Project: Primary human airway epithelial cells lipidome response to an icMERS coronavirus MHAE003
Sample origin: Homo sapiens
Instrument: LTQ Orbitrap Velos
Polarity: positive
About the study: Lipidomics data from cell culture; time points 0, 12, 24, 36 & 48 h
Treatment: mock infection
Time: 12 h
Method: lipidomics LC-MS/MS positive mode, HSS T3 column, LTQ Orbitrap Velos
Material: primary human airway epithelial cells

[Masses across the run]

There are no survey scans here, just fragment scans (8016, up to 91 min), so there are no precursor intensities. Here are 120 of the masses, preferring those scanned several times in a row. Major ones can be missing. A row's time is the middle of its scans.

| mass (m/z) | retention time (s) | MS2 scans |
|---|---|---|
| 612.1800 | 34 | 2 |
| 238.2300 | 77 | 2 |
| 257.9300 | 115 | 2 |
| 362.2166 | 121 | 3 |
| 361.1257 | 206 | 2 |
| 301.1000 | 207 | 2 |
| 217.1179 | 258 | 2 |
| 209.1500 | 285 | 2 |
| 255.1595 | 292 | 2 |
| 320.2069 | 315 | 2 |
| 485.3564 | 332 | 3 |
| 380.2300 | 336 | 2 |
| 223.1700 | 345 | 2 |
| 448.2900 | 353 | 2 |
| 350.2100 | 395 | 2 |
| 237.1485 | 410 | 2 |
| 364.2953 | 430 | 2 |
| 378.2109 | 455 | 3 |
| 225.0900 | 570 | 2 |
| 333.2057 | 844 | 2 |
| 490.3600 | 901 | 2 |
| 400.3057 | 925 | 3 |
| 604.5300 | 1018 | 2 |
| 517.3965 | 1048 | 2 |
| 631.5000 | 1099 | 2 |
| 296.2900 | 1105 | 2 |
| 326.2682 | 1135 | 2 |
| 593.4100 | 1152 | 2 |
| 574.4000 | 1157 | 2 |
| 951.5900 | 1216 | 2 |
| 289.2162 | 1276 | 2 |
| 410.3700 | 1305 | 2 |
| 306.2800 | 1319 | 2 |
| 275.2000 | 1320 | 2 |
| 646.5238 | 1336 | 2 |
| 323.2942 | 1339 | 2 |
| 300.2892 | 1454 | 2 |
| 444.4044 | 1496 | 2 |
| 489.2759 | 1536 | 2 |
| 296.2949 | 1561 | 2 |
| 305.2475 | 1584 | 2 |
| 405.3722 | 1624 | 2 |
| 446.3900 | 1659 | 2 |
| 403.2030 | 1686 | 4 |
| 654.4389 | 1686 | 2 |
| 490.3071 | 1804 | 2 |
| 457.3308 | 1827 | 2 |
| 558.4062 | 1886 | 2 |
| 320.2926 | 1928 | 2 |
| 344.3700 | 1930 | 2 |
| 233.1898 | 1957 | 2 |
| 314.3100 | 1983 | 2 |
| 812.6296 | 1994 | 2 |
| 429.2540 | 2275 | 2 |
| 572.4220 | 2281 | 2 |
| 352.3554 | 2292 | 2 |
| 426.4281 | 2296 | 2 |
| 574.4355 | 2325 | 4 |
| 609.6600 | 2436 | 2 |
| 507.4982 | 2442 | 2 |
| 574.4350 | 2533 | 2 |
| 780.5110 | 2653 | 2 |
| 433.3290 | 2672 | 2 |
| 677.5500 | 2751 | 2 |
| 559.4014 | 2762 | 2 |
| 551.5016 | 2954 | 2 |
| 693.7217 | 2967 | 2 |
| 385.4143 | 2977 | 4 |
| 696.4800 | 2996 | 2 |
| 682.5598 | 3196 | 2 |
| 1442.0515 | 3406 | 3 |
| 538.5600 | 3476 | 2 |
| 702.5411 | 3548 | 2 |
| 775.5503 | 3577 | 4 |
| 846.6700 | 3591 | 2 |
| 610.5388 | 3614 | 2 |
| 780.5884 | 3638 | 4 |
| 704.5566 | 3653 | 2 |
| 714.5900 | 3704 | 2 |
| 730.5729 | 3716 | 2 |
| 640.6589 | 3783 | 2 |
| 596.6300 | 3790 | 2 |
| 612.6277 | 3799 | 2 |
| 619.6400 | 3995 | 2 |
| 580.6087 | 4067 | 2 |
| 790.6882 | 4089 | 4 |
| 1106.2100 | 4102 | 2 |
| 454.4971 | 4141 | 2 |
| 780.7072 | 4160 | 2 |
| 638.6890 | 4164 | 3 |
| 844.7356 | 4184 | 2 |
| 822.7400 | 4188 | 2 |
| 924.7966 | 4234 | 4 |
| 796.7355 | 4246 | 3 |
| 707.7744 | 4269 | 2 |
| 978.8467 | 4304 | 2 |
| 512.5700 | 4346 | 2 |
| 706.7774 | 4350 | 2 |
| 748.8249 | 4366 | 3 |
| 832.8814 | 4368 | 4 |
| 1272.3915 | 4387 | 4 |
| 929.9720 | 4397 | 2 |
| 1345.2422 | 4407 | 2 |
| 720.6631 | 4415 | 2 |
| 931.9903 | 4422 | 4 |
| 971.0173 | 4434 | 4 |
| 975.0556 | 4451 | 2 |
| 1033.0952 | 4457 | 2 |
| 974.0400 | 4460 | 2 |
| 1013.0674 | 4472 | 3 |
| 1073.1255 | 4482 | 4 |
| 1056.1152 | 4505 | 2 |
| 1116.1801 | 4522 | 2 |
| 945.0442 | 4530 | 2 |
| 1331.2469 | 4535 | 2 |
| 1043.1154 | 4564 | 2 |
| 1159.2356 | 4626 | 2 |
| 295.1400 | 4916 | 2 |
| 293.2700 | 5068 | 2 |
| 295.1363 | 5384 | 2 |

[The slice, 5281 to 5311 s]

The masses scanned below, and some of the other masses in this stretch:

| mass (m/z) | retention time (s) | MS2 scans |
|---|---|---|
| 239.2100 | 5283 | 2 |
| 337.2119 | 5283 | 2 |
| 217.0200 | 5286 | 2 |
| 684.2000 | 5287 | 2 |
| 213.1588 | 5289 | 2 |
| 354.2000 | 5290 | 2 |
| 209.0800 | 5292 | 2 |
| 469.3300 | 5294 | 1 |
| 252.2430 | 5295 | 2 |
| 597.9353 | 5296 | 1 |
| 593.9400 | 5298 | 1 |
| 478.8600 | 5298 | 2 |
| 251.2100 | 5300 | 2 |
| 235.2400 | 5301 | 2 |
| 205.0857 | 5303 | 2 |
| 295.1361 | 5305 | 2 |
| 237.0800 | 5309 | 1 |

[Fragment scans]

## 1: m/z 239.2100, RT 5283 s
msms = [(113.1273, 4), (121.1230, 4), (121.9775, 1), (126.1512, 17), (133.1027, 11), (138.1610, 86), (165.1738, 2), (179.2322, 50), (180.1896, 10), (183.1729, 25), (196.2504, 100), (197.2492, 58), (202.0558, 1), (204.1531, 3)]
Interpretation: Ion formula C14H27N2O+; adduct and structure open. This scan alone may not settle the call. Much of the strong signal is not assigned to this ion.

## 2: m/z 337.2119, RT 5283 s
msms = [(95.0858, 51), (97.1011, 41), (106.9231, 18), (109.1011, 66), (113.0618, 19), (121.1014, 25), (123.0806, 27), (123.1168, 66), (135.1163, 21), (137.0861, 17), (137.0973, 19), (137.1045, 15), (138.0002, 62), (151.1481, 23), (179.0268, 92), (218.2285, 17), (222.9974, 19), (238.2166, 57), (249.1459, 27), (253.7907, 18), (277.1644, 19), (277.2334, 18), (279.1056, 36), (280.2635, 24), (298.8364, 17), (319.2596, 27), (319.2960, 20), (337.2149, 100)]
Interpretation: Small ions: 151.1481 C11H19+, 135.1163 C10H15+, 123.1168 C9H15+, 121.1014 C9H13+, 109.1011 C8H13+, 97.1011 C7H13+, 95.0858 C7H11+.

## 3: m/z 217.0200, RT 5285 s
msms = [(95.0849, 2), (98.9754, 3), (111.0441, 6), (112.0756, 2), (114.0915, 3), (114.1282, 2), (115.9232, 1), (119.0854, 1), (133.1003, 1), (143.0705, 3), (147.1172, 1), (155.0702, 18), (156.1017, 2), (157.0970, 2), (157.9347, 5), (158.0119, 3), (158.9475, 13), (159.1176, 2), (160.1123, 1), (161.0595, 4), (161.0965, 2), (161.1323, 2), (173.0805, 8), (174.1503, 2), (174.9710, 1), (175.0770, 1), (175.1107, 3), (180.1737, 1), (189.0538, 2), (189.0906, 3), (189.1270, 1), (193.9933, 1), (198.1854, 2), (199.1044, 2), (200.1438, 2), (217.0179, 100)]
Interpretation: Unknown.

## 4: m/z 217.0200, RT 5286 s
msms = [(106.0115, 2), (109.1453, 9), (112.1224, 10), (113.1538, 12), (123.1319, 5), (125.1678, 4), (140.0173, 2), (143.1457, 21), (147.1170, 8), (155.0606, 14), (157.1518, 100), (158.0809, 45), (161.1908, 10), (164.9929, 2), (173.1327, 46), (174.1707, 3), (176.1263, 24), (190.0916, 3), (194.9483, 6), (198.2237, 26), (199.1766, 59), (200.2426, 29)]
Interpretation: No annotation.

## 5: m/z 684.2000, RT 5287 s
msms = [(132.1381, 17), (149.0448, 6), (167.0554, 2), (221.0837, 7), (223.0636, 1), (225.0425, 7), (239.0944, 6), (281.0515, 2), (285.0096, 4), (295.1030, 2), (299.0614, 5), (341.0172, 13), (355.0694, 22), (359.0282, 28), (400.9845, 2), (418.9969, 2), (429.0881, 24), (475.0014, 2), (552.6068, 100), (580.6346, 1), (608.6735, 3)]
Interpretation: Reads as siloxane background ion. Confidence 0.95.

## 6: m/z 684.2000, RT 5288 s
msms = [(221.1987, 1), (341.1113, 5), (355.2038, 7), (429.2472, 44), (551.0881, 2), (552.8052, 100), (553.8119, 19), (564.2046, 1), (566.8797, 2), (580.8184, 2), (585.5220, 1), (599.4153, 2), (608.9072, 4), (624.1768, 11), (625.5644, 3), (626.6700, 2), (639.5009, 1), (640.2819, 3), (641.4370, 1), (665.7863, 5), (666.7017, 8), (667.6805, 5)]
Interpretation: Reads as siloxane background ion. This scan alone may not settle the call. Confidence 0.93.

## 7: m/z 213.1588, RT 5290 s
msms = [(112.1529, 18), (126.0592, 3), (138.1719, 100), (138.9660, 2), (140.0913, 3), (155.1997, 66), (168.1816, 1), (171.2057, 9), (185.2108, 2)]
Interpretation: Best ion formula, uncertain: C11H21N2O2+. Much of the strong signal is not assigned to this ion.

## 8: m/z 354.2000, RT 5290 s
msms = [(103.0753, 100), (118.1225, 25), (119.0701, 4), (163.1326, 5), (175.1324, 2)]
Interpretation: Tentative formulas, best first: C17H28N3O5+, score 0.19. Small ions: 118.1225 C6H16NO+.

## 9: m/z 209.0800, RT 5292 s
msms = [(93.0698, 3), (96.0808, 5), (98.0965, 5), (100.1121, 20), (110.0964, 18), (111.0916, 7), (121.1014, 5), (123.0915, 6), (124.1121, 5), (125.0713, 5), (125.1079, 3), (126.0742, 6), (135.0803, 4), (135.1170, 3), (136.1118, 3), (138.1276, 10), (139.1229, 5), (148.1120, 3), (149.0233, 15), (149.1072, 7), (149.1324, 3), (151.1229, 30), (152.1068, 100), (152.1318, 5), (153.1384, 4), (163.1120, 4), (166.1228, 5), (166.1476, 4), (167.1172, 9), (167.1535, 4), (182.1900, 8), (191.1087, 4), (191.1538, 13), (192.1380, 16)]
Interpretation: Best ion formula, uncertain: C11H13O4+. This scan alone may not settle the call.

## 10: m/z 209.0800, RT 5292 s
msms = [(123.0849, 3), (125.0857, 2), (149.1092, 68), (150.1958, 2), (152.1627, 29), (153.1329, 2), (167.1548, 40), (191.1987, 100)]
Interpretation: Best ion formula, uncertain: C11H13O4+. This scan alone may not settle the call. Much of the strong signal is not assigned to this ion.

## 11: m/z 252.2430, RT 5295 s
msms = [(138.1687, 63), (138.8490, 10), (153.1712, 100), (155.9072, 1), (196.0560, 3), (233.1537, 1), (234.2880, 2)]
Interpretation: Ion formula C15H30N3+; adduct and structure open. This scan alone may not settle the call. Much of the strong signal is not assigned to this ion.

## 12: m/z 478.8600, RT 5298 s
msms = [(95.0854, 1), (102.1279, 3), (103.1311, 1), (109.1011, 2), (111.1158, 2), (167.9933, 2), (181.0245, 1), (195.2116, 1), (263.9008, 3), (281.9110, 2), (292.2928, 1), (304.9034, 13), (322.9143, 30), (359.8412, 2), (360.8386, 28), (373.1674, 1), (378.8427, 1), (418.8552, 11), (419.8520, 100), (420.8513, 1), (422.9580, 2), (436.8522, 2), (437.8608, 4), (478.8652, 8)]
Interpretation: Reads as inorganic or metal-containing ion. Confidence 0.80.

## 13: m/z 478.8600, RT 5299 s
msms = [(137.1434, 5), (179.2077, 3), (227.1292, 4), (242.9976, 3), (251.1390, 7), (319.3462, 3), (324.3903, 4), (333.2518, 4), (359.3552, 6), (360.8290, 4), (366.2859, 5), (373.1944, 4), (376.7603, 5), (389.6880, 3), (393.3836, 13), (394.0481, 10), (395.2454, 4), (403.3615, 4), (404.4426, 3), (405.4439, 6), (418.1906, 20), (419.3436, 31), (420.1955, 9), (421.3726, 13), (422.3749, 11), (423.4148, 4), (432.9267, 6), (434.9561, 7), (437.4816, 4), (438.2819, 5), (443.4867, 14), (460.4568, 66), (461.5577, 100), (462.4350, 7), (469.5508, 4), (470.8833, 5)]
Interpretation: Reads as inorganic or metal-containing ion. This scan alone may not settle the call. Confidence 0.78.

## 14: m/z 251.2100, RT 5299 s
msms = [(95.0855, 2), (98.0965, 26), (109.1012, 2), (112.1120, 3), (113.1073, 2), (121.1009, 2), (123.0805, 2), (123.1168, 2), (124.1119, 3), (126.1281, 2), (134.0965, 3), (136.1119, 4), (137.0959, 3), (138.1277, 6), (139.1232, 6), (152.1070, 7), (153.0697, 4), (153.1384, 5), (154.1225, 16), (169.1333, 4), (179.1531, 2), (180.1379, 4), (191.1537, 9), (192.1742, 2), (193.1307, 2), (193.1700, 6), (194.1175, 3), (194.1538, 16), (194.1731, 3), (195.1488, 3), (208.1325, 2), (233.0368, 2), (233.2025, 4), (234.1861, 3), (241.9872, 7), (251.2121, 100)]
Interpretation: Tentative formulas, best first: C15H27N2O+, score 0.89. Top candidate: [M+H]+ of C15H26N2O. Assuming C15H27N2O+: peaks explained: 234.1861 C15H24NO+, 233.2025 C15H25N2+, 195.1488 C11H19N2O+, 194.1538 C12H20NO+, 193.1700 C12H21N2+, 192.1742 C13H22N+, 191.1537 C12H19N2+, 180.1379 C11H18NO+, 179.1531 C11H19N2+, 169.1333 C9H17N2O+, 154.1225 C9H16NO+, 153.1384 C9H17N2+, 152.1070 C9H14NO+, 139.1232 C8H15N2+, 138.1277 C9H16N+, 137.0959 C9H13O+, 136.1119 C9H14N+, 134.0965 C9H12N+, 126.1281 C8H16N+, 124.1119 C8H14N+, 123.1168 C9H15+, 123.0805 C8H11O+, 121.1009 C9H13+, 113.1073 C6H13N2+, 112.1120 C7H14N+, 109.1012 C8H13+, 98.0965 C6H12N+, 95.0855 C7H11+. Precursor loses C4H8 to 195.1488.

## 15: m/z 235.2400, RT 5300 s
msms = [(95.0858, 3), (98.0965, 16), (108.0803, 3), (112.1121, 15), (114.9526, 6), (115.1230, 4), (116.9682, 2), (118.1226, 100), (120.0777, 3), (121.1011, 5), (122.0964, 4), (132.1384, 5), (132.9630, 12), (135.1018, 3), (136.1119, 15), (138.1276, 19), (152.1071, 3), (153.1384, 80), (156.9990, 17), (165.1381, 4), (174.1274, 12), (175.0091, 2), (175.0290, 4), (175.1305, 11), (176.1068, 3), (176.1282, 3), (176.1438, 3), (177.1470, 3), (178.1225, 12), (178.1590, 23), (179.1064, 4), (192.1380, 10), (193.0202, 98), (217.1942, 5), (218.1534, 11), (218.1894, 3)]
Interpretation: The ion at 118.1226 would be the monomer if this is a proton-bound dimer. Small ions: 132.1384 C7H18NO+, 121.1011 C9H13+.

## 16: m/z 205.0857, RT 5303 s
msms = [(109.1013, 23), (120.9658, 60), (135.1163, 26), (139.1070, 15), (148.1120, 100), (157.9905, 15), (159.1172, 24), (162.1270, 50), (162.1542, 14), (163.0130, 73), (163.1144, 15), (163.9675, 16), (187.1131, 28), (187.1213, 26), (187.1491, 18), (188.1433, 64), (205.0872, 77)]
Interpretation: Best ion formula, uncertain: C12H13O3+. This scan alone may not settle the call.

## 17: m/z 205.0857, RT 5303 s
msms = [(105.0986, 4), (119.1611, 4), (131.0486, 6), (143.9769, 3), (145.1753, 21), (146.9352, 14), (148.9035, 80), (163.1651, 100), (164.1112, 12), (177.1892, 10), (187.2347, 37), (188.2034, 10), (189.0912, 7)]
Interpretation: Best ion formula, uncertain: C12H13O3+. This scan alone may not settle the call. Much of the strong signal is not assigned to this ion.

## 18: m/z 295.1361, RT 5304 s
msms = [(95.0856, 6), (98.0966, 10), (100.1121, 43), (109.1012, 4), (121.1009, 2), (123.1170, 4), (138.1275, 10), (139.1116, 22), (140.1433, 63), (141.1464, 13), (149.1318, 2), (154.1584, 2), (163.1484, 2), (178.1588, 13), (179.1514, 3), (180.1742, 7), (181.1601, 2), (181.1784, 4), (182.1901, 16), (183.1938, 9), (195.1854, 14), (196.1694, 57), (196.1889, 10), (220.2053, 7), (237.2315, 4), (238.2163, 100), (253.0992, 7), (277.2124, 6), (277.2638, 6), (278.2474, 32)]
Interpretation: Small ions: 100.1121 C6H14N+, 98.0966 C6H12N+, 95.0856 C7H11+.

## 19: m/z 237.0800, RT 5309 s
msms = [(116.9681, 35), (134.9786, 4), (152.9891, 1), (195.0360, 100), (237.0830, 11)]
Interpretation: Reads as inorganic or metal-containing ion. Confidence 0.93.

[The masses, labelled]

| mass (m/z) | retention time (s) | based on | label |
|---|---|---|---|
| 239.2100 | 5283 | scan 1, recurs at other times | probably C14H27N2O+ (the spectrum may be mixed) (perhaps background, or a peak's tail) |
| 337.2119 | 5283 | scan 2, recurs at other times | no label (perhaps background, or a peak's tail) |
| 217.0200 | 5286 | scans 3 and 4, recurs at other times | no label (perhaps background, or a peak's tail) |
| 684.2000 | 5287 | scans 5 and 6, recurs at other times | probably a siloxane background ion (perhaps background, or a peak's tail) |
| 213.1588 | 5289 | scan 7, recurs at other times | tentatively C11H21N2O2+ (the spectrum may be mixed) (perhaps background, or a peak's tail) |
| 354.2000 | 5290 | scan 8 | no label |
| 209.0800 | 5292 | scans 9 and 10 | tentatively C11H13O4+ |
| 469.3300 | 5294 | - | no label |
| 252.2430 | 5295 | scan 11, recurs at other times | probably C15H30N3+ (the spectrum may be mixed) (perhaps background, or a peak's tail) |
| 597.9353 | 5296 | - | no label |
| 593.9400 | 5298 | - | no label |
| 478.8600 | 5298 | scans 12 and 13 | probably an inorganic or metal-containing ion |
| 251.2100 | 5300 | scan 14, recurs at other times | no label (perhaps background, or a peak's tail) |
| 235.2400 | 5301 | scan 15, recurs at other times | no label (perhaps background, or a peak's tail) |
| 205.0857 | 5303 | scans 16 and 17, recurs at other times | tentatively C12H13O3+ (perhaps background, or a peak's tail) |
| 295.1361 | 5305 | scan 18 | no label |
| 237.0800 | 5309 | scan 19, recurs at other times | probably an inorganic or metal-containing ion (perhaps background, or a peak's tail) |